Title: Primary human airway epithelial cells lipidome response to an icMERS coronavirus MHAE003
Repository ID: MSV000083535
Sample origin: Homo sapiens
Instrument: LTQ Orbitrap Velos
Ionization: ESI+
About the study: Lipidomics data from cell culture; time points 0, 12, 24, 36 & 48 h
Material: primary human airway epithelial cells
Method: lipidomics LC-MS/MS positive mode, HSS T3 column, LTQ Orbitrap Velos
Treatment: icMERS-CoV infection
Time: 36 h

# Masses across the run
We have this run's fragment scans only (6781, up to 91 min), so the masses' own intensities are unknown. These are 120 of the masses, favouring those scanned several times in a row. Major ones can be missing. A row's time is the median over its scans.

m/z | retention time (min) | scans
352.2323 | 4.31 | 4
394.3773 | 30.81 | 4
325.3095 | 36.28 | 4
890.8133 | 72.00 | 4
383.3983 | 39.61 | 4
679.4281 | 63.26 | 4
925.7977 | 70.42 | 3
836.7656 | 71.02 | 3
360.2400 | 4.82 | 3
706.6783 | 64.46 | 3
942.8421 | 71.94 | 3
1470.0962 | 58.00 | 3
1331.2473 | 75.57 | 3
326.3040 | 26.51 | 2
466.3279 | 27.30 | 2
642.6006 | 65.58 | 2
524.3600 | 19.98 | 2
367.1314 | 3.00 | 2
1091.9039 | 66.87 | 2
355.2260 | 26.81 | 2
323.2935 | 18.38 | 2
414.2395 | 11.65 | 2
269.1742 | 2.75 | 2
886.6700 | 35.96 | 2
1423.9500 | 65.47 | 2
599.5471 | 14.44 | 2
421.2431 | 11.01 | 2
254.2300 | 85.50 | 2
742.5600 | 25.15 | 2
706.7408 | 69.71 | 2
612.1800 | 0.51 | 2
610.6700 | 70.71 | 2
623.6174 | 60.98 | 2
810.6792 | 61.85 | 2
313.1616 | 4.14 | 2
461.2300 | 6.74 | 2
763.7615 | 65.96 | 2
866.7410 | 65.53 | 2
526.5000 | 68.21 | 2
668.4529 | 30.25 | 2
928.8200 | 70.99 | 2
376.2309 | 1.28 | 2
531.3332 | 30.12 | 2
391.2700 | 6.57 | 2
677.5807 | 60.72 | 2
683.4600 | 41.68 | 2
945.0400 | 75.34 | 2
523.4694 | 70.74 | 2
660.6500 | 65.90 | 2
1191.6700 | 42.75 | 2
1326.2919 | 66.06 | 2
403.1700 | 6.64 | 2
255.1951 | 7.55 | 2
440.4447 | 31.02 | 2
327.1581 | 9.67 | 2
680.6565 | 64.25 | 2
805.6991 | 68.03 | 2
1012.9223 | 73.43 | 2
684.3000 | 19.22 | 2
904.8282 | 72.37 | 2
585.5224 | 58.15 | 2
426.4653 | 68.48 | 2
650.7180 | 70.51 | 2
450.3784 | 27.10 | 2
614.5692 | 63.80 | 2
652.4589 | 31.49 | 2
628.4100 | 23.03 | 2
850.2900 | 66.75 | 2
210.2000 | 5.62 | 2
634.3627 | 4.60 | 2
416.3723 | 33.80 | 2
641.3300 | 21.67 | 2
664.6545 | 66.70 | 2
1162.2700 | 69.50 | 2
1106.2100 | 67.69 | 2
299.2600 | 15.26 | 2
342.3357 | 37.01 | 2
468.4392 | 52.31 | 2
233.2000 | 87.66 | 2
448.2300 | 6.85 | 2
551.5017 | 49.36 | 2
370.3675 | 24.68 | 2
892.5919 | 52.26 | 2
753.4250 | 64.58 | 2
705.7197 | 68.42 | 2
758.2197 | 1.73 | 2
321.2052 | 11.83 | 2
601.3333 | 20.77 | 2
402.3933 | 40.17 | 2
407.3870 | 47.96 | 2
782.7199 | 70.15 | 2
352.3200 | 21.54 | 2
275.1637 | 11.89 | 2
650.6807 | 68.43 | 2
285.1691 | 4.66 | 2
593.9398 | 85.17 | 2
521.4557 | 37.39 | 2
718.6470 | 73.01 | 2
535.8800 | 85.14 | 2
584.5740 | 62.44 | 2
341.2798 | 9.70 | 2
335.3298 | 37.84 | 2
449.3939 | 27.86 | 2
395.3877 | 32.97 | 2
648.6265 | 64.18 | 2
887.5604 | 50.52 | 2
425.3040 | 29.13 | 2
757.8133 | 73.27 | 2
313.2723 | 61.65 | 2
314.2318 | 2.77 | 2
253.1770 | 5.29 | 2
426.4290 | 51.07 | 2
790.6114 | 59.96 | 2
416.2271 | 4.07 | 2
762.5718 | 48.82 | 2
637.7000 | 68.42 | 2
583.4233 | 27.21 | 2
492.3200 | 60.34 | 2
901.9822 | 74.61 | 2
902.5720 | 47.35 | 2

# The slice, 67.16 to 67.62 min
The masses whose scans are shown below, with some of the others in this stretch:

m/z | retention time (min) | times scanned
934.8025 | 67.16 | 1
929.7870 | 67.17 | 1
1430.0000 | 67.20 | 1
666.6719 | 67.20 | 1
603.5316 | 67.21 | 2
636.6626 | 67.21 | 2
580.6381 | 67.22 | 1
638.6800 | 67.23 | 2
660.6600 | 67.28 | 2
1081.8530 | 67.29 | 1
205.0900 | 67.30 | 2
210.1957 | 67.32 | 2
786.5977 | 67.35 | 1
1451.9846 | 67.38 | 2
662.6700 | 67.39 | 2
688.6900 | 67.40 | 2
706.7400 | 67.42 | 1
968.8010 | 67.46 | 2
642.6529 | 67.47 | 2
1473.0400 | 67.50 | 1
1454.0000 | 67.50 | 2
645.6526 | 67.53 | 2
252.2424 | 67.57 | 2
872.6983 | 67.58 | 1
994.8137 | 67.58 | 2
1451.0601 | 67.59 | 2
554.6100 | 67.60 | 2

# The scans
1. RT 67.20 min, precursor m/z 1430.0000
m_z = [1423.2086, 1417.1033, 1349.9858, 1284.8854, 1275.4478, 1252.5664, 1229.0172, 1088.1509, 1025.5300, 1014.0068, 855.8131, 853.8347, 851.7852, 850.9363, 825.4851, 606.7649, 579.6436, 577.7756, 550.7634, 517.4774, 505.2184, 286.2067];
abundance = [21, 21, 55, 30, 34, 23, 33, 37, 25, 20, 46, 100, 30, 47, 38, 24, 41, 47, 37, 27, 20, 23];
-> Best ion formula, uncertain: C79H147O17P2+. This ion alone may not settle the call. Some main peaks are unassigned, so the spectrum may be mixed.

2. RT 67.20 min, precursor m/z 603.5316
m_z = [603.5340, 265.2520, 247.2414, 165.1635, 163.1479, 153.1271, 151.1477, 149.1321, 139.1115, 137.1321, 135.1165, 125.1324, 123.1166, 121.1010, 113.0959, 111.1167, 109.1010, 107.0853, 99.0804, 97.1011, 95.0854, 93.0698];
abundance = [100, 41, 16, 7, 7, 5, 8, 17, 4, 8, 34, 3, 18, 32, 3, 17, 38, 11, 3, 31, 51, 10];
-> The ion is C39H71O4+. Confidence 1.00. Class: Glycerolipids.
Annotated peaks: m/z 93.0698 C7H9+; m/z 95.0854 C7H11+; m/z 97.1011 C7H13+; m/z 99.0804 C6H11O+; m/z 107.0853 C8H11+; m/z 109.1010 C8H13+; m/z 111.1167 C8H15+; m/z 113.0959 C7H13O+; m/z 121.1010 C9H13+; m/z 123.1166 C9H15+; m/z 125.1324 C9H17+; m/z 135.1165 C10H15+; m/z 137.1321 C10H17+; m/z 139.1115 C9H15O+; m/z 149.1321 C11H17+; m/z 151.1477 C11H19+; m/z 153.1271 C10H17O+; m/z 163.1479 C12H19+; m/z 165.1635 C12H21+; m/z 247.2414 C18H31+; m/z 265.2520 C18H33O+; m/z 603.5340 C39H71O4+ precursor

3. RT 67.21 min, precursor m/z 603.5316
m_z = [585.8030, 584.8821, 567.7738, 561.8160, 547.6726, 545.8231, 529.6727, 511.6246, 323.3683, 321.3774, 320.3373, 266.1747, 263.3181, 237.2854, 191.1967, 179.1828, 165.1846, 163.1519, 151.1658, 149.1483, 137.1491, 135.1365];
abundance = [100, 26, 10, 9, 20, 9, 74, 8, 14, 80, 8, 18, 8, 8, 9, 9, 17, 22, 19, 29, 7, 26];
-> The ion is C39H71O4+. This scan alone may not settle the call.

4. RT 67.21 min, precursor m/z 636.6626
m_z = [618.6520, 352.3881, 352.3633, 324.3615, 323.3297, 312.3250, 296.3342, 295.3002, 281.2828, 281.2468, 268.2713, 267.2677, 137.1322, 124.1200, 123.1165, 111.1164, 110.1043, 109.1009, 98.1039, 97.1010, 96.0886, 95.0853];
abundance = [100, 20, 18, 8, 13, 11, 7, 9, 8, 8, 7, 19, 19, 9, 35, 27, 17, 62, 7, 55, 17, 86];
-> The ion is C42H86NO2+. Confidence 0.93.
Annotated peaks: m/z 95.0853 C7H11+; m/z 97.1010 C7H13+; m/z 109.1009 C8H13+; m/z 111.1164 C8H15+; m/z 123.1165 C9H15+; m/z 137.1322 C10H17+; m/z 267.2677 C18H35O+; m/z 281.2468 C18H33O2+; m/z 281.2828 C19H37O+; m/z 295.3002 C20H39O+; m/z 312.3250 C20H42NO+; m/z 323.3297 C22H43O+; m/z 324.3615 C22H46N+; m/z 618.6520 C42H84NO+ (H2O lost)

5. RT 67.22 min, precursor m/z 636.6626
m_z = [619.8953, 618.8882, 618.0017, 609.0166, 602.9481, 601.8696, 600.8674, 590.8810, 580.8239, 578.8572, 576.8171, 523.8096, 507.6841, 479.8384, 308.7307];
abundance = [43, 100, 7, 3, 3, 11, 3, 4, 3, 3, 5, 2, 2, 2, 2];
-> The ion is C42H86NO2+. This scan alone may not settle the call.

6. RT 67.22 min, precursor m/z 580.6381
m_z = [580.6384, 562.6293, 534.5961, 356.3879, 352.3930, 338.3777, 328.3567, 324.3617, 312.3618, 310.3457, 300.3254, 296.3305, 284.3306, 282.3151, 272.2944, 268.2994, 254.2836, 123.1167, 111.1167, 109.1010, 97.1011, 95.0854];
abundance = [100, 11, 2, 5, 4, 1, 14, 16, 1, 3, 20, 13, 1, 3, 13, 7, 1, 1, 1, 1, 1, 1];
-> C39H82NO+; most likely C39H81NO as [M+H]+. No structure assigned. Confidence 0.72.
Annotated peaks: m/z 95.0854 C7H11+; m/z 97.1011 C7H13+; m/z 109.1010 C8H13+; m/z 254.2836 C17H36N+; m/z 268.2994 C18H38N+; m/z 272.2944 C17H38NO+; m/z 282.3151 C19H40N+; m/z 284.3306 C19H42N+; m/z 296.3305 C20H42N+; m/z 300.3254 C19H42NO+; m/z 310.3457 C21H44N+; m/z 324.3617 C22H46N+; m/z 328.3567 C21H46NO+; m/z 338.3777 C23H48N+; m/z 352.3930 C24H50N+; m/z 356.3879 C23H50NO+; m/z 534.5961 C37H76N+ (C2H6O lost); m/z 562.6293 C39H80N+ (H2O lost); m/z 580.6384 C39H82NO+ precursor

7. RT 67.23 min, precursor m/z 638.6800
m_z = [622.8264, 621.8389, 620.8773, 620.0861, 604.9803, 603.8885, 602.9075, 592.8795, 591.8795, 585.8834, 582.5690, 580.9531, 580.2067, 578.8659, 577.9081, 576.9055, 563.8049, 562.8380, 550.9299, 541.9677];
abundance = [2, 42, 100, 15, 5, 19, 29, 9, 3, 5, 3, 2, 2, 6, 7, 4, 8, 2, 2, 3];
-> Best ion formula, uncertain: C42H88NO2+. This scan alone may not settle the call.

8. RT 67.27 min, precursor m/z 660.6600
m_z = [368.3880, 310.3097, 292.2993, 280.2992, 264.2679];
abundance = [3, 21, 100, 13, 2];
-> The ion is C44H86NO2+. Confidence 1.00. Class: Sphingolipids.
Annotated peaks: m/z 280.2992 C19H38N+; m/z 292.2993 C20H38N+; m/z 310.3097 C20H40NO+

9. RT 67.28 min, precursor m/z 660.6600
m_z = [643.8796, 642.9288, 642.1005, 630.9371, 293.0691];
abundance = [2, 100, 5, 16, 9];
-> The ion is C44H86NO2+. This scan alone may not settle the call. Some main peaks are unassigned, so the spectrum may be mixed.

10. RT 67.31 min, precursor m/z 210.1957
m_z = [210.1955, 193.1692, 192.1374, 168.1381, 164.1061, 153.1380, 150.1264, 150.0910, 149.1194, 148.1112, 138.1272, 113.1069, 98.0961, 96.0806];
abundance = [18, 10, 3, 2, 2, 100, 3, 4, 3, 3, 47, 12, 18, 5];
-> C12H24N3+; most likely C12H23N3 as [M+H]+. No structure assigned. Confidence 0.85.
Annotated peaks: m/z 96.0806 C6H10N+; m/z 98.0961 C6H12N+; m/z 113.1069 C6H13N2+ (C6H11N lost); m/z 138.1272 C9H16N+ (C3H8N2 lost); m/z 153.1380 C9H17N2+ (C3H7N lost); m/z 193.1692 C12H21N2+ (NH3 lost); m/z 210.1955 C12H24N3+ precursor

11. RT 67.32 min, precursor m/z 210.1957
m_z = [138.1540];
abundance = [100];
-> The ion is C12H24N3+. This scan alone may not settle the call. Some main peaks are unassigned, so the spectrum may be mixed.

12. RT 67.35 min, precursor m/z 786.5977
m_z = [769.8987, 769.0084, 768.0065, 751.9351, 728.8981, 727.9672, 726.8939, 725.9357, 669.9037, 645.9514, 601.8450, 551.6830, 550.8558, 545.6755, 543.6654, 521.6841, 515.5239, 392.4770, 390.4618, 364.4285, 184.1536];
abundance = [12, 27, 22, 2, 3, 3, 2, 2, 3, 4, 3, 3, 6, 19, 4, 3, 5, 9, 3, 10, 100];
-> Best ion formula, uncertain: C44H85NO8P+. Some main peaks are unassigned, so the spectrum may be mixed.

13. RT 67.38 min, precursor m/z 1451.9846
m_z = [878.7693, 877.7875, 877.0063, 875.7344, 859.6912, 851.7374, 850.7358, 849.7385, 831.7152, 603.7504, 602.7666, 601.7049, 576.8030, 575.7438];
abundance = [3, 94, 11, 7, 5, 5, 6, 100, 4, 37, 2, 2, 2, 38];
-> Best ion formula, uncertain: C79H146NaO17P2+. This scan alone may not settle the call. Some main peaks are unassigned, so the spectrum may be mixed.

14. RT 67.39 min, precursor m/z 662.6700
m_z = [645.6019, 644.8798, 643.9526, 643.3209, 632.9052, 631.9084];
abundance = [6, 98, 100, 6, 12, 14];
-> Best ion formula, uncertain: C44H86NO2+. The selected precursor is its M+2 isotope peak.

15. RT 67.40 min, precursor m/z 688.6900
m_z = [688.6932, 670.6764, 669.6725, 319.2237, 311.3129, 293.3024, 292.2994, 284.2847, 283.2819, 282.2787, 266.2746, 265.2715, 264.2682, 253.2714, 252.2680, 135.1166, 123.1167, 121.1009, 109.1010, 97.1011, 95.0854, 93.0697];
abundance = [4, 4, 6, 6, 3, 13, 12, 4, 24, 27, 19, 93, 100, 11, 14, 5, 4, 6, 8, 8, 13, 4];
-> By mass alone: 135.1166 C10H15+, 121.1009 C9H13+, 109.1010 C8H13+, 97.1011 C7H13+, 95.0854 C7H11+. No formula scored well. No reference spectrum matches.

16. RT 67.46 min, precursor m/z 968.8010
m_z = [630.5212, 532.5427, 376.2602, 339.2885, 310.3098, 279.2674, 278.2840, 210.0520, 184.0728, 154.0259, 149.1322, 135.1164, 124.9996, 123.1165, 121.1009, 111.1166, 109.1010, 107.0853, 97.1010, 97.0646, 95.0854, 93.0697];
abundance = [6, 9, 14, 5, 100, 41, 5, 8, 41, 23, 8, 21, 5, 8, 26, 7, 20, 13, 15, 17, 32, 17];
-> C57H111NO8P+; most likely C57H110NO8P as [M+H]+. No structure assigned. Confidence 0.76.
Annotated peaks: m/z 93.0697 C7H9+; m/z 95.0854 C7H11+; m/z 97.0646 C6H9O+; m/z 97.1010 C7H13+; m/z 107.0853 C8H11+; m/z 109.1010 C8H13+; m/z 111.1166 C8H15+; m/z 121.1009 C9H13+; m/z 123.1165 C9H15+; m/z 124.9996 C2H6O4P+; m/z 135.1164 C10H15+; m/z 149.1322 C11H17+; m/z 154.0259 C3H9NO4P+; m/z 184.0728 C5H15NO4P+; m/z 210.0520 C6H13NO5P+; m/z 278.2840 C19H36N+; m/z 279.2674 C19H35O+; m/z 310.3098 C20H40NO+; m/z 339.2885 C21H39O3+; m/z 630.5212 C36H73NO5P+
Chance of each structure for C57H110NO8P [M+H]+: 10% CCCCCCCCC=CCCCCCCCC(=O)OC(COC=CCCCCCCCCCCCCCC)COP(=O)(O)OCCNC(=O)CCCCCCCCCCCCCCCCC; 90% none of these

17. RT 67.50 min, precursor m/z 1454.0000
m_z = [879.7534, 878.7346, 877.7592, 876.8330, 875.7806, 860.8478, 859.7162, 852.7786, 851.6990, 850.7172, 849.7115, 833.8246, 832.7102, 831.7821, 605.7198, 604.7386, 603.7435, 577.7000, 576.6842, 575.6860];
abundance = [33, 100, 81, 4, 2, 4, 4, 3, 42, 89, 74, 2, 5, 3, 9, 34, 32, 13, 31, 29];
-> Best ion formula, uncertain: C79H146NaO17P2+. The selected precursor is its M+2 isotope peak.

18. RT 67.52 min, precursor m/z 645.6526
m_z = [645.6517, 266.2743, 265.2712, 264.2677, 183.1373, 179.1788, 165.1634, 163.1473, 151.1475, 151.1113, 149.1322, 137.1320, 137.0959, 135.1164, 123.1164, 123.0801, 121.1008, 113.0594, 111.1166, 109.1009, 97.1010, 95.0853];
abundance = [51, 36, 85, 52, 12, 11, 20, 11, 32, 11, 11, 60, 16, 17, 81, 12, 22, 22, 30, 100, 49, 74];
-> Best ion formula, uncertain: C44H85O2+. Confidence 0.64.
Annotated peaks: m/z 95.0853 C7H11+; m/z 97.1010 C7H13+; m/z 109.1009 C8H13+; m/z 111.1166 C8H15+; m/z 113.0594 C6H9O2+; m/z 121.1008 C9H13+; m/z 123.0801 C8H11O+; m/z 123.1164 C9H15+; m/z 135.1164 C10H15+; m/z 137.0959 C9H13O+; m/z 137.1320 C10H17+; m/z 149.1322 C11H17+; m/z 151.1113 C10H15O+; m/z 151.1475 C11H19+; m/z 163.1473 C12H19+; m/z 165.1634 C12H21+; m/z 179.1788 C13H23+; m/z 183.1373 C11H19O2+; m/z 645.6517 C44H85O2+ precursor

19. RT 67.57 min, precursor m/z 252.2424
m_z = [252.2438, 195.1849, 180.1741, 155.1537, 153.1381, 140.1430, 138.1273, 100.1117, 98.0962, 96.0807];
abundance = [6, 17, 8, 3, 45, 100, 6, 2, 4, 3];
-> C15H30N3+; most likely C15H29N3 as [M+H]+. No structure assigned. Confidence 0.98.
Annotated peaks: m/z 98.0962 C6H12N+; m/z 138.1273 C9H16N+; m/z 140.1430 C9H18N+; m/z 153.1381 C9H17N2+ (C6H13N lost); m/z 180.1741 C12H22N+ (C3H8N2 lost); m/z 195.1849 C12H23N2+ (C3H7N lost); m/z 252.2438 C15H30N3+ precursor

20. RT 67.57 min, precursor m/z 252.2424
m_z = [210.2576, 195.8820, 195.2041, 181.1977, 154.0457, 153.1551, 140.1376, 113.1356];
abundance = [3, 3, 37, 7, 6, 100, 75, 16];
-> The ion is C15H30N3+. This scan alone may not settle the call. Some main peaks are unassigned, so the spectrum may be mixed.

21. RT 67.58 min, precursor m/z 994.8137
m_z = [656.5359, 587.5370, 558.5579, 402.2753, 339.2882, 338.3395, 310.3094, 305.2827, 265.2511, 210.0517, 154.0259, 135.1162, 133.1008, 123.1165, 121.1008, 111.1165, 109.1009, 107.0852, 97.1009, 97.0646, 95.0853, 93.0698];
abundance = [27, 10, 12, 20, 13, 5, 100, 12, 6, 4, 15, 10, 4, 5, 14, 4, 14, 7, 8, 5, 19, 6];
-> C59H113NO8P+; most likely C59H112NO8P as [M+H]+. No structure assigned. Confidence 0.77.
Annotated peaks: m/z 93.0698 C7H9+; m/z 95.0853 C7H11+; m/z 97.0646 C6H9O+; m/z 97.1009 C7H13+; m/z 107.0852 C8H11+; m/z 109.1009 C8H13+; m/z 111.1165 C8H15+; m/z 121.1008 C9H13+; m/z 123.1165 C9H15+; m/z 133.1008 C10H13+; m/z 135.1162 C10H15+; m/z 154.0259 C3H9NO4P+; m/z 210.0517 C6H13NO5P+; m/z 265.2511 C18H33O+; m/z 305.2827 C21H37O+; m/z 310.3094 C20H40NO+; m/z 338.3395 C22H44NO+; m/z 339.2882 C21H39O3+; m/z 402.2753 C21H41NO4P+; m/z 558.5579 C38H72NO+; m/z 587.5370 C39H71O3+; m/z 656.5359 C38H75NO5P+

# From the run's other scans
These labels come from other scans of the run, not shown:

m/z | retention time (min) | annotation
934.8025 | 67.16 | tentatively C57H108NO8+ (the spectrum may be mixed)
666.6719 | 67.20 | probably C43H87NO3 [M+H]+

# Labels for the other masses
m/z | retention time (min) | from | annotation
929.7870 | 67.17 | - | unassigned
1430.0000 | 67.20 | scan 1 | tentatively C79H147O17P2+ (the spectrum may be mixed)
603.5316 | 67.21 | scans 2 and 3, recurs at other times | C39H71O4+ (perhaps background, or a peak's tail)
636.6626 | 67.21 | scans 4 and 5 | C42H86NO2+
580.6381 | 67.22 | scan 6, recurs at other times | probably C39H81NO [M+H]+ (perhaps background, or a peak's tail)
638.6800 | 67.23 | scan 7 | tentatively C42H88NO2+
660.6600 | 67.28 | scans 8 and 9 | C44H86NO2+
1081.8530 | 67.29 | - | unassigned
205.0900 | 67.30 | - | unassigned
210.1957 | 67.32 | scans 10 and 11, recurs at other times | probably C12H23N3 [M+H]+ (perhaps background, or a peak's tail)
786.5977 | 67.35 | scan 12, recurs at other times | tentatively C44H85NO8P+ (the spectrum may be mixed) (perhaps background, or a peak's tail)
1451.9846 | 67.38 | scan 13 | tentatively C79H146NaO17P2+ (the spectrum may be mixed)
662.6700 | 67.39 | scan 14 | perhaps an isotope peak of C44H86NO2+
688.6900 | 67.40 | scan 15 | unassigned
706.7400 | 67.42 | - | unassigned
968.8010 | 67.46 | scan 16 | probably C57H110NO8P [M+H]+
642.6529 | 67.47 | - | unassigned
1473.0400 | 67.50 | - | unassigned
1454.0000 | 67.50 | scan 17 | perhaps an isotope peak of C79H146NaO17P2+
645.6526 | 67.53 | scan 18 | tentatively C44H85O2+
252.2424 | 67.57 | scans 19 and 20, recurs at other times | probably C15H29N3 [M+H]+ (perhaps background, or a peak's tail)
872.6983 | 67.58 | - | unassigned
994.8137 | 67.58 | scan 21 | probably C59H112NO8P [M+H]+
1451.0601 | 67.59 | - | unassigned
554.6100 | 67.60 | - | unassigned